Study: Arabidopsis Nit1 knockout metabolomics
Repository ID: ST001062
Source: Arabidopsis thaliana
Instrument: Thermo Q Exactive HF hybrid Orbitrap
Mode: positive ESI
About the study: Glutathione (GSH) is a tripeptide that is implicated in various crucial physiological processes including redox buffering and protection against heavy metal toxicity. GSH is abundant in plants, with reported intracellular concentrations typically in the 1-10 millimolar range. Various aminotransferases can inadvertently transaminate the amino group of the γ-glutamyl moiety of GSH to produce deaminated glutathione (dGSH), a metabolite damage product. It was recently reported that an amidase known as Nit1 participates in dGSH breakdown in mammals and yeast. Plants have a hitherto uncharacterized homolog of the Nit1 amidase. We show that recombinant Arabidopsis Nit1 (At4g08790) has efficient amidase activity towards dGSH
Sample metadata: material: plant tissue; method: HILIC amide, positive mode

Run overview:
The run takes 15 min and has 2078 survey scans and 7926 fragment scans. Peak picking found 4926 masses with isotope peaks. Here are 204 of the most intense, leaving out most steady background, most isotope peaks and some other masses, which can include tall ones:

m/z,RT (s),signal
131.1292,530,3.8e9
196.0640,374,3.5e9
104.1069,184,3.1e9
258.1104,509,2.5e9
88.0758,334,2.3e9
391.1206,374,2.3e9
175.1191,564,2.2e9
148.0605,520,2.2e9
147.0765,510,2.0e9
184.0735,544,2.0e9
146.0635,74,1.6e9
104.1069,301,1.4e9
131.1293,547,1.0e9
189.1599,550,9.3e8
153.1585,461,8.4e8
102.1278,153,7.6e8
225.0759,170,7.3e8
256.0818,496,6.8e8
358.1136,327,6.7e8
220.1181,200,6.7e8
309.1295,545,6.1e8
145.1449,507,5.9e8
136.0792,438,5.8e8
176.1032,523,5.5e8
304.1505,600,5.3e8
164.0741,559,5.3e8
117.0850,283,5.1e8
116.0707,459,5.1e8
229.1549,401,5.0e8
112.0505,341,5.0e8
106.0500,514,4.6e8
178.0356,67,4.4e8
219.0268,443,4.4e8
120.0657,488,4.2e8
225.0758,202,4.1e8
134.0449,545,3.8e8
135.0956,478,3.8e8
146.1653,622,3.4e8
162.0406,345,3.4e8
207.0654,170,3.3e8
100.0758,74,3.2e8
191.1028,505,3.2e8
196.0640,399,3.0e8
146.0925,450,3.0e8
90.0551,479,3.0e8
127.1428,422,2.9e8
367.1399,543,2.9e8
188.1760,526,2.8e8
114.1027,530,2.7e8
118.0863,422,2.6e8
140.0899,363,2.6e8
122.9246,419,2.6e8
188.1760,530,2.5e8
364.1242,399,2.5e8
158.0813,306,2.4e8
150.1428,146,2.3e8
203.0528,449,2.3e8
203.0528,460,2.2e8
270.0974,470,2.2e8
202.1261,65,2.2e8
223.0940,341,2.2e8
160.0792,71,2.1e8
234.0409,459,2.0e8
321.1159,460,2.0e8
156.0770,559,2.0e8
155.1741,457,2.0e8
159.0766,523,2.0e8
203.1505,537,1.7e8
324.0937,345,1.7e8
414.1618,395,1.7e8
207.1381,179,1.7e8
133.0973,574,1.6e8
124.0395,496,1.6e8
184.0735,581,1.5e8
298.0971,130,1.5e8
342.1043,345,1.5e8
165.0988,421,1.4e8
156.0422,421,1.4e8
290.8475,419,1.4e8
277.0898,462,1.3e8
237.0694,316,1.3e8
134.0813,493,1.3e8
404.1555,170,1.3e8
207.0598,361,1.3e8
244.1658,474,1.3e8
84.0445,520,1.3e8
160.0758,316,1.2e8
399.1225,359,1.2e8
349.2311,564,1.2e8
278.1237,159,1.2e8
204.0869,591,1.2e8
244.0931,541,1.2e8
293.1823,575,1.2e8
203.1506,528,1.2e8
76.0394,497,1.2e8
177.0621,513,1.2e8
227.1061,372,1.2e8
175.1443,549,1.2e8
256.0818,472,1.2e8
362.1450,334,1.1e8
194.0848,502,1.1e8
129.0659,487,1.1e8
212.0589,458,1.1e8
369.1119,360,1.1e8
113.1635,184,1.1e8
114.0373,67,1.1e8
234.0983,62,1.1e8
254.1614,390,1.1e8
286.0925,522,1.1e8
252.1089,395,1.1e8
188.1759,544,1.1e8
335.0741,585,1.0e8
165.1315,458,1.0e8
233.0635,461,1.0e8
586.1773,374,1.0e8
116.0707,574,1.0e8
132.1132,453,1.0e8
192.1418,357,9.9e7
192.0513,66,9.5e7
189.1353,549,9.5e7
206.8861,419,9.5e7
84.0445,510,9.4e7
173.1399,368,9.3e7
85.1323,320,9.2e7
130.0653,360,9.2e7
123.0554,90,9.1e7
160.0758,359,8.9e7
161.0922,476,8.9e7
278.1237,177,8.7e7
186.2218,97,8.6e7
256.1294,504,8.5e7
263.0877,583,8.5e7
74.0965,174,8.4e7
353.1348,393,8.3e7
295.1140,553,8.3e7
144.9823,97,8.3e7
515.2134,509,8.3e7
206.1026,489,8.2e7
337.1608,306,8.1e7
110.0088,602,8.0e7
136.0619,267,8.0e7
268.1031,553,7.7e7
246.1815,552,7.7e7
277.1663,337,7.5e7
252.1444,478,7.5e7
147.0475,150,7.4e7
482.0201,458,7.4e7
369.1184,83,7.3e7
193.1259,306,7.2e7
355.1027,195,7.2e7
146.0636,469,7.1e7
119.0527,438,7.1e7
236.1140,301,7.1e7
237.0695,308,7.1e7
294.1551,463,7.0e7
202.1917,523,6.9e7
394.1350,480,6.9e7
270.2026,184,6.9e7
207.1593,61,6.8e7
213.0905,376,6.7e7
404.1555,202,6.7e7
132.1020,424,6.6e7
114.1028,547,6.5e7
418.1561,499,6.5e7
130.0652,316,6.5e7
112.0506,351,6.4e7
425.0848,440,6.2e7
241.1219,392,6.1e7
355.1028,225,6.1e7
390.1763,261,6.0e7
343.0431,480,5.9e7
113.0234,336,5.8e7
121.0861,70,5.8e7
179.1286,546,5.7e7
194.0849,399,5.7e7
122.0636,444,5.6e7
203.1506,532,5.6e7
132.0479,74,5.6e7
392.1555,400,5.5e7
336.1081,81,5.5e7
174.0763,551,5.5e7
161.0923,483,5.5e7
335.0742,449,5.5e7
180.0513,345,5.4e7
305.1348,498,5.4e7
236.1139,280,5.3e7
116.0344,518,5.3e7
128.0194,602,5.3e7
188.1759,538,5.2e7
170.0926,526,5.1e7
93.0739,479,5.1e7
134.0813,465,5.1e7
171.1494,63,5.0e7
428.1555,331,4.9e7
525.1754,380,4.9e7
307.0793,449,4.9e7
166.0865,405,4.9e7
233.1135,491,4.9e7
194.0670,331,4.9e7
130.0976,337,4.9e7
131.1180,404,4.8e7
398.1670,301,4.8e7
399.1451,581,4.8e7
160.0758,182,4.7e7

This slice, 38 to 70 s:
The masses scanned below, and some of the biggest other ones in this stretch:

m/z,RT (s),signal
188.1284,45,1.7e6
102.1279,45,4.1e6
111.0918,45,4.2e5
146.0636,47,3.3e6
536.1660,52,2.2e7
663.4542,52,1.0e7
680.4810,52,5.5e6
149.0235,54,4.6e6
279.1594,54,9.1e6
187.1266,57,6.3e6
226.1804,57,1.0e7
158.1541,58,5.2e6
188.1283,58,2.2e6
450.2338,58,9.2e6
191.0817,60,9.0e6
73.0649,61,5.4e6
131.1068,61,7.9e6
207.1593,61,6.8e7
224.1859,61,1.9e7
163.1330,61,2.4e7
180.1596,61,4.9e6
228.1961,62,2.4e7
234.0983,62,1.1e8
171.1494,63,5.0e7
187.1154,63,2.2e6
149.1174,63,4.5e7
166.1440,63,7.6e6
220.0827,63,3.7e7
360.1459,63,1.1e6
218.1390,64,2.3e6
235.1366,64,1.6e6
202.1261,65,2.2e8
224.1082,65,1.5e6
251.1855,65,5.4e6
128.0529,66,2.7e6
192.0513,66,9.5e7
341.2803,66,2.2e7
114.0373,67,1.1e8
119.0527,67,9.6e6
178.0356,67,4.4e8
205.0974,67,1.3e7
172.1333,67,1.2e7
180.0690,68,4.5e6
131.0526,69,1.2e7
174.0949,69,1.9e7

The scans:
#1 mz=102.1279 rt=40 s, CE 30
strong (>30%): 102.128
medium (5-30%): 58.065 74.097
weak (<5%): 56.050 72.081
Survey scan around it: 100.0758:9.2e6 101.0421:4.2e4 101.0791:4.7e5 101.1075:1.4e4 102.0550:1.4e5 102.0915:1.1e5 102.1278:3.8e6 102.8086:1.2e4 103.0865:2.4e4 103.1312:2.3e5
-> Likely formula C6H15N ([M+H]+, ion C6H16N+). (p = 0.92). Class: Organonitrogen compounds.
Peaks:
- 58.065 C3H8N+ (C3H8 lost)
- 72.081 C4H10N+ (C2H6 lost)
- 74.097 C4H12N+ (C2H4 lost)
- 102.128 C6H16N+ (precursor)
Chance of each structure for C6H15N [M+H]+:
- Triethylamine, CCN(CC)CC 45%
- none of these 55%

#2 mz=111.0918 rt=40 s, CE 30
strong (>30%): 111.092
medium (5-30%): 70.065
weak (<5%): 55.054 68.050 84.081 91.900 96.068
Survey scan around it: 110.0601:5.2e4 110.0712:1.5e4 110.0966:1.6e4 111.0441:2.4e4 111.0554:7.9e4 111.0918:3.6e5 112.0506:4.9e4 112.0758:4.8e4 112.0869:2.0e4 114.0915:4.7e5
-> The ion is C6H11N2+. (p = 1.00).
Peaks:
- 55.054 C4H7+ (C2H4N2 lost)
- 68.050 C4H6N+ (C2H5N lost)
- 70.065 C4H8N+ (C2H3N lost)
- 84.081 C5H10N+ (HCN lost)
- 111.092 C6H11N2+ (precursor)

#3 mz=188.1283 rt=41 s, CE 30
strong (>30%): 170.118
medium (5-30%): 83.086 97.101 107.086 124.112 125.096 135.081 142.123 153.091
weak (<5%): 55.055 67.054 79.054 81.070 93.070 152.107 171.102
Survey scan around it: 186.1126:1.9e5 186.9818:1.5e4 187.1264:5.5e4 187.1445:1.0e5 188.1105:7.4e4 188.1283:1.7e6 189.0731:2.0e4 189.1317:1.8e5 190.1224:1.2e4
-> Level 3: related to the [M+H]+ ion of Azelaic acid, O=C(O)CCCCCCCC(=O)O, with +HN -O (-0.9840 Da). Likely C9H17NO3, observed as [M+H]+. Reads as O replaced by NH (such as acid to amide). Treat the relationship as a lead only.
Peaks:
- 55.055 C4H7+
- 67.054 C5H7+
- 79.054 C6H7+
- 81.070 C6H9+
- 83.086 C6H11+
- 93.070 C7H9+
- 97.101 C7H13+ (C2H5NO3 lost)
- 107.086 C8H11+
- 124.112 C8H14N+ (CH2O2 + H2O lost)
- 125.096 C8H13O+ (CH5NO2 lost)
- 135.081 C9H11O+ (2 H2O + NH3 lost)
- 142.123 C8H16NO+ (CH2O2 lost)
- 152.107 C9H14NO+ (2 H2O lost)
- 153.091 C9H13O2+ (H2O + NH3 lost)
- 170.118 C9H16NO2+ (H2O lost)
- 171.102 C9H15O3+ (NH3 lost)

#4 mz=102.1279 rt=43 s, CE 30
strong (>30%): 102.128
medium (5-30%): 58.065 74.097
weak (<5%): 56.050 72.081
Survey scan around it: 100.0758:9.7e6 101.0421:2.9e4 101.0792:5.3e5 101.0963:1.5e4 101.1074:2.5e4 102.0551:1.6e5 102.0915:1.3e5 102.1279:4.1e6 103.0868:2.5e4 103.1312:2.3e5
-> Likely formula C6H15N ([M+H]+, ion C6H16N+). (p = 0.92). Class: Organonitrogen compounds.
Peaks:
- 58.065 C3H8N+ (C3H8 lost)
- 72.081 C4H10N+ (C2H6 lost)
- 74.097 C4H12N+ (C2H4 lost)
- 102.128 C6H16N+ (precursor)
Chance of each structure for C6H15N [M+H]+:
- Triethylamine, CCN(CC)CC 45%
- none of these 55%

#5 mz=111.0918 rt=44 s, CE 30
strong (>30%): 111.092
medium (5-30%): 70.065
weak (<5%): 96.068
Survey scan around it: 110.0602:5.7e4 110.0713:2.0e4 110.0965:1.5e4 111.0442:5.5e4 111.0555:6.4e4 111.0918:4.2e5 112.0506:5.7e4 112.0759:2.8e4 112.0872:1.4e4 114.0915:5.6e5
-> The ion is C6H11N2+. (p = 0.99).
Peaks:
- 70.065 C4H8N+ (C2H3N lost)
- 111.092 C6H11N2+ (precursor)

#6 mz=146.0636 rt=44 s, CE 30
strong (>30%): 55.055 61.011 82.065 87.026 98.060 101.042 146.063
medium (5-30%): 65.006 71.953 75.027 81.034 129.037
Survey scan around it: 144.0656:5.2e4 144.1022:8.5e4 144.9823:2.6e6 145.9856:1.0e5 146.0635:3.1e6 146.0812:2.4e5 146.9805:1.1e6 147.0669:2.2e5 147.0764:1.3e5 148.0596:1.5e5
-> The ion is C6H12NOS+. (p = 1.00). Class: Sulfoxides.
Peaks:
- 55.055 C4H7+ (C2H5NOS lost)
- 61.011 C2H5S+ (C4H7NO lost)
- 65.006 CH5OS+ (C5H7N lost)
- 75.027 C3H7S+ (C3H5NO lost)
- 81.034 C5H5O+
- 82.065 C5H8N+ (CH4OS lost)
- 87.026 C4H7S+ (C2H5NO lost)
- 98.060 C5H8NO+ (CH4S lost)
- 101.042 C5H9S+ (CH3NO lost)
- 129.037 C6H9OS+ (NH3 lost)
- 146.063 C6H12NOS+ (precursor)

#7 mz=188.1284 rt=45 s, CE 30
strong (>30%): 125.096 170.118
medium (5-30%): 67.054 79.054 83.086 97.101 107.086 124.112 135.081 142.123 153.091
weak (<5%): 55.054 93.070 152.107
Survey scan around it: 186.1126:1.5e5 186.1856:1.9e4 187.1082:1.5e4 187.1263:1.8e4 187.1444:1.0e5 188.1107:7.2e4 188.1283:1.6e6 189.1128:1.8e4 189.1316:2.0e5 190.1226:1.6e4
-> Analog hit: Azelaic acid | O=C(O)CCCCCCCC(=O)O | [M+H]+ | delta -0.9840 | +HN -O. That gives C9H17NO3 ([M+H]+). Probably O replaced by NH (such as acid to amide); the site is not known. Treat the relationship as a lead only.
Peaks:
- 55.054 C4H7+
- 67.054 C5H7+
- 79.054 C6H7+
- 83.086 C6H11+
- 93.070 C7H9+
- 97.101 C7H13+ (C2H5NO3 lost)
- 107.086 C8H11+
- 124.112 C8H14N+ (CH2O2 + H2O lost)
- 125.096 C8H13O+ (CH5NO2 lost)
- 135.081 C9H11O+ (2 H2O + NH3 lost)
- 142.123 C8H16NO+ (CH2O2 lost)
- 152.107 C9H14NO+ (2 H2O lost)
- 153.091 C9H13O2+ (H2O + NH3 lost)
- 170.118 C9H16NO2+ (H2O lost)

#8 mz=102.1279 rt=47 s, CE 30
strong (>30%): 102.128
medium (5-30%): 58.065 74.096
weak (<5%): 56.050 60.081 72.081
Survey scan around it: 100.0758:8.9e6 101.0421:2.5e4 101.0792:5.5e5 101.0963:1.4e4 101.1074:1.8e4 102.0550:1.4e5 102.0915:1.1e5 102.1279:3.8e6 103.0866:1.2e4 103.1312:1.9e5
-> Likely formula C6H15N ([M+H]+, ion C6H16N+). (p = 0.92). Class: Organonitrogen compounds.
Peaks:
- 58.065 C3H8N+ (C3H8 lost)
- 72.081 C4H10N+ (C2H6 lost)
- 74.096 C4H12N+ (C2H4 lost)
- 102.128 C6H16N+ (precursor)
Chance of each structure for C6H15N [M+H]+:
- Triethylamine, CCN(CC)CC 45%
- none of these 55%

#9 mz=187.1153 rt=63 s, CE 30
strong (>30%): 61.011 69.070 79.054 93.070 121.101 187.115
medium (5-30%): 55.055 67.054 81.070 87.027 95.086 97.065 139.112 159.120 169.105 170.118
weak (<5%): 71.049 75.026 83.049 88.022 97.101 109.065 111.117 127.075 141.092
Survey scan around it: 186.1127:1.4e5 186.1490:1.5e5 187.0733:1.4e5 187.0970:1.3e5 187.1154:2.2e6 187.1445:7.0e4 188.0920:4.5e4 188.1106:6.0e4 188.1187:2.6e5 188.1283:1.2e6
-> The ion is C10H19OS+. (p = 1.00).
Peaks:
- 55.055 C4H7+
- 61.011 C2H5S+
- 67.054 C5H7+
- 69.070 C5H9+
- 71.049 C4H7O+
- 75.026 C3H7S+
- 79.054 C6H7+
- 81.070 C6H9+
- 83.049 C5H7O+
- 87.027 C4H7S+
- 93.070 C7H9+
- 95.086 C7H11+ (C3H8OS lost)
- 97.065 C6H9O+ (C4H10S lost)
- 121.101 C9H13+
- 139.112 C9H15O+ (CH4S lost)
- 159.120 C9H19S+ (CO lost)
- 169.105 C10H17S+ (H2O lost)
- 187.115 C10H19OS+ (precursor)

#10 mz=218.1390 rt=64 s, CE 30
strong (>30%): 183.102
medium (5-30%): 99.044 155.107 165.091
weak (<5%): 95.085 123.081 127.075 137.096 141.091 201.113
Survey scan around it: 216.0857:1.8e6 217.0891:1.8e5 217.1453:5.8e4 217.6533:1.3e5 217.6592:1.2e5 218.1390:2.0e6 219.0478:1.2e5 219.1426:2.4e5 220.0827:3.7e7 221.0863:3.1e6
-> The ion is C10H20NO4+. (p = 1.00).
Peaks:
- 99.044 C5H7O2+
- 155.107 C9H15O2+ (CH5NO2 lost)
- 165.091 C10H13O2+ (2 H2O + NH3 lost)
- 183.102 C10H15O3+ (H2O + NH3 lost)

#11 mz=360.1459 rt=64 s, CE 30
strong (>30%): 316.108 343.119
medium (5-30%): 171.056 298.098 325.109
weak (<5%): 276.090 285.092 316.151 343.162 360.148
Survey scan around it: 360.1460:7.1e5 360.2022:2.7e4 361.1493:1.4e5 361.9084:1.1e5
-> C20H18N5O2+ fits the precursor's mass; [M+H]+ of C20H17N5O2. Structure not assigned.
Peaks:
- 171.056 C10H7N2O+
- 298.098 C19H12N3O+ (CH6N2O lost)
- 316.108 C19H14N3O2+ (CH4N2 lost)
- 325.109 C20H13N4O+ (H2O + NH3 lost)
- 343.119 C20H15N4O2+ (NH3 lost)
- 360.148 C20H18N5O2+ (precursor)

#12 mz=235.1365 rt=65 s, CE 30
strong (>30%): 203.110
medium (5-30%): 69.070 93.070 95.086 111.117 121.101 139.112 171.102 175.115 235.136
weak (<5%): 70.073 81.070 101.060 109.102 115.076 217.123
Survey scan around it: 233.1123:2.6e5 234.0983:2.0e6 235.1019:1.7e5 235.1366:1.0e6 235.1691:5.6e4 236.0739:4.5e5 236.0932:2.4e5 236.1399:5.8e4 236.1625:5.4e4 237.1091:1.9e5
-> Likely formula C11H22O3S ([M+H]+, ion C11H23O3S+). (p = 0.89).
Peaks:
- 69.070 C5H9+
- 93.070 C7H9+
- 95.086 C7H11+
- 111.117 C8H15+
- 121.101 C9H13+
- 139.112 C9H15O+
- 171.102 C9H15O3+
- 175.115 C9H19OS+ (C2H4O2 lost)
- 203.110 C10H19O2S+ (CH4O lost)
- 235.136 C11H23O3S+ (precursor)
Chance of each structure for C11H22O3S [M+H]+:
- COC(=O)CCCCCCCC[S+](C)[O-] (in silico) 19%
- none of these 81%

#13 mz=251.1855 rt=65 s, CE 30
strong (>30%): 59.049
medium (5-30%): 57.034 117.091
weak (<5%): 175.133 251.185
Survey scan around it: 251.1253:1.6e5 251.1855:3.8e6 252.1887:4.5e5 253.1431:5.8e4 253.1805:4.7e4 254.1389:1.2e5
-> Tentatively Tetrapropylene glycol, CC(O)COC(C)COC(C)COC(C)CO (C12H26O5, [M+H]+). (p = 0.54). Class: Organooxygen compounds.
Peaks:
- 57.034 C3H5O+
- 59.049 C3H7O+
- 117.091 C6H13O2+
- 251.185 C12H27O5+ (precursor)
Chance of each structure for C12H26O5 [M+H]+:
- Tetrapropylene glycol, CC(O)COC(C)COC(C)COC(C)CO 54%
- CC(O)COCC(C)OC(C)COCC(C)O 7%
- 1-[2-[2-(2-hydroxypropoxy)propoxy]propoxy]propan-2-ol, CC(O)COCC(C)OCC(C)OCC(C)O 6%
- 3-[3-[3-(3-hydroxypropoxy)propoxy]propoxy]propan-1-ol, OCCCOCCCOCCCOCCCO 4%
- none of these 29%

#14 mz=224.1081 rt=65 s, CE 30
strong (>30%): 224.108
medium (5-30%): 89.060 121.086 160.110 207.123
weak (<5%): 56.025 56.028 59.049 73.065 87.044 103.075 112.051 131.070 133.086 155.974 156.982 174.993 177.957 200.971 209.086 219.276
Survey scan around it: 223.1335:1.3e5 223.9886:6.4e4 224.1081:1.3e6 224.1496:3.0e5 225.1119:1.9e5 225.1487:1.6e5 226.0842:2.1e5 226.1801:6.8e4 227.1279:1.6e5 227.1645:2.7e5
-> Tentatively 9-methanesulfinylnonanenitrile, C[S+]([O-])CCCCCCCCC#N (C10H19NOS, [M+Na]+).

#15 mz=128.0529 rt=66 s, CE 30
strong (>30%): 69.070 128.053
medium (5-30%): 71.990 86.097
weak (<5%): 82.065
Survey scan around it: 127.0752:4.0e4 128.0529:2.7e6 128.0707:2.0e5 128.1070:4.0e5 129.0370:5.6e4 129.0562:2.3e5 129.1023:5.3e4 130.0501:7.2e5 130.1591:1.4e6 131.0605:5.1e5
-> The ion is C6H10NS+. (p = 1.00). Class: Isothiocyanates.
Peaks:
- 69.070 C5H9+ (CHNS lost)
- 71.990 C2H2NS+ (C4H8 lost)
- 128.053 C6H10NS+ (precursor)

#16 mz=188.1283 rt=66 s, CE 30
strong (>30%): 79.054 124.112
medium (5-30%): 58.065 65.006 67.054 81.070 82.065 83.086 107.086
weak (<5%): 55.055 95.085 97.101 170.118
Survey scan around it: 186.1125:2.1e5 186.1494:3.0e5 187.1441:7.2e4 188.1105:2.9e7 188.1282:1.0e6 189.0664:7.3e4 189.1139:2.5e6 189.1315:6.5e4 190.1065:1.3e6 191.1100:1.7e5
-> Likely formula C9H17NO3 ([M+H]+, ion C9H18NO3+). (p = 0.93).
Peaks:
- 58.065 C3H8N+
- 67.054 C5H7+
- 79.054 C6H7+
- 81.070 C6H9+
- 82.065 C5H8N+
- 83.086 C6H11+
- 107.086 C8H11+
- 124.112 C8H14N+ (CH2O2 + H2O lost)

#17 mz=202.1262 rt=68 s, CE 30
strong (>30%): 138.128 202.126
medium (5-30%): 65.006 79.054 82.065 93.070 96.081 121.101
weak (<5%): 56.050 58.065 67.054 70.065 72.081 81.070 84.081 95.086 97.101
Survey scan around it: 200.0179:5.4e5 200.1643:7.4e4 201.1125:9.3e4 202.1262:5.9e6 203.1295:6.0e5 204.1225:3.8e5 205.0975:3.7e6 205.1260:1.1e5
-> Appears at about the same time as scan 14, and the two masses fit one molecule, C10H19NOS, as [M+Na]+ there and [M+H]+ here. Neutral formula C10H19NOS ([M+H]+); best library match 9-methanesulfinylnonanenitrile, SMILES CS(=O)CCCCCCCCC#N. Compound class: Sulfoxides.
Peaks:
- 79.054 C6H7+
- 81.070 C6H9+
- 82.065 C5H8N+ from *CCCCC#N
- 93.070 C7H9+
- 95.086 C7H11+
- 96.081 C6H10N+ from *CCCCCC#N
- 121.101 C9H13+
- 138.128 C9H16N+ from *CCCCCCCCC#N
- 202.126 C10H20NOS+ (precursor)

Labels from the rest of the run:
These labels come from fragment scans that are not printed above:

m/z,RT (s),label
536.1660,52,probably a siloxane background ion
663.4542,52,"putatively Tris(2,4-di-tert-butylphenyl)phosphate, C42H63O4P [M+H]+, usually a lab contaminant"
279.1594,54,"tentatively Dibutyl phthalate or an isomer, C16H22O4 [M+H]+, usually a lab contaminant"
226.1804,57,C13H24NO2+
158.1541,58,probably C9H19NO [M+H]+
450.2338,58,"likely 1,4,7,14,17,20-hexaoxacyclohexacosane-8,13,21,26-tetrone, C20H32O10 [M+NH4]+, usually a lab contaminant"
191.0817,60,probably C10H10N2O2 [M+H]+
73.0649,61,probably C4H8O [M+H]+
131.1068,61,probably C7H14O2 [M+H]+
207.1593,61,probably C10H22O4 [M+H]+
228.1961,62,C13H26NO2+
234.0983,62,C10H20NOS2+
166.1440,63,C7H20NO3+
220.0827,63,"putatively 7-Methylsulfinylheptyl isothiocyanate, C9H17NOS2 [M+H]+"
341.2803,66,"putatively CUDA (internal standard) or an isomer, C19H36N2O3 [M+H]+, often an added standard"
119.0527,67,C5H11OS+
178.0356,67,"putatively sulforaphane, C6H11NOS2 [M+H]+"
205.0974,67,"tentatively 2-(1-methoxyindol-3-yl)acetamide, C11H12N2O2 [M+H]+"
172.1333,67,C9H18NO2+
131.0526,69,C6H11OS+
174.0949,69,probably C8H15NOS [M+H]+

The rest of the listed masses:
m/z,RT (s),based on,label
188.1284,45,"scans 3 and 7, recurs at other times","probably C9H17NO3 [M+H]+ (perhaps background, or a peak's tail)"
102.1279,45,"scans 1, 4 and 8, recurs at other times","probably C6H15N [M+H]+ (perhaps background, or a peak's tail)"
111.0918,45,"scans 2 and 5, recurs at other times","C6H11N2+ (perhaps background, or a peak's tail)"
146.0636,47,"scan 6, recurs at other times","C6H12NOS+ (perhaps background, or a peak's tail)"
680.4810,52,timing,"probably [M+NH4]+ of the molecule that gives 663.4542 (putatively Tris(2,4-di-tert-butylphenyl)phosphate), usually a lab contaminant"
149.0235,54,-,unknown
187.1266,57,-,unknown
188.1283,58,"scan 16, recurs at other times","probably C9H17NO3 [M+H]+ (perhaps background, or a peak's tail)"
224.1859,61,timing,probably [M+NH4]+ of the molecule that gives 207.1593 (C10H22O4)
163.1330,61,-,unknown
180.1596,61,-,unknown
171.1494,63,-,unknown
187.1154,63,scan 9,C10H19OS+
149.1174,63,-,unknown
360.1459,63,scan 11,probably C20H17N5O2 [M+H]+
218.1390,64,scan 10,C10H20NO4+
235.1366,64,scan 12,probably C11H22O3S [M+H]+
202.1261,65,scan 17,"putatively 9-methanesulfinylnonanenitrile, C10H19NOS [M+H]+"
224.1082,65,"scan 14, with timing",probably [M+Na]+ of the molecule that gives 202.1261 (putatively 9-methanesulfinylnonanenitrile)
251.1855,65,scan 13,"tentatively Tetrapropylene glycol, C12H26O5 [M+H]+, usually a lab contaminant"
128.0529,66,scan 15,C6H10NS+
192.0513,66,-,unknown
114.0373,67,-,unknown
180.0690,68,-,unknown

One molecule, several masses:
- At 52 s, 2 masses probably come from one molecule, putatively Tris(2,4-di-tert-butylphenyl)phosphate (C42H63O4P), usually a lab contaminant: 663.4542 [M+H]+ and 680.4810 [M+NH4]+.
- At 61 s, 2 masses probably come from one molecule, C10H22O4: 207.1593 [M+H]+ and 224.1859 [M+NH4]+.
- At 65 s, 2 masses probably come from one molecule, putatively 9-methanesulfinylnonanenitrile (C10H19NOS): 202.1261 [M+H]+ and 224.1082 [M+Na]+.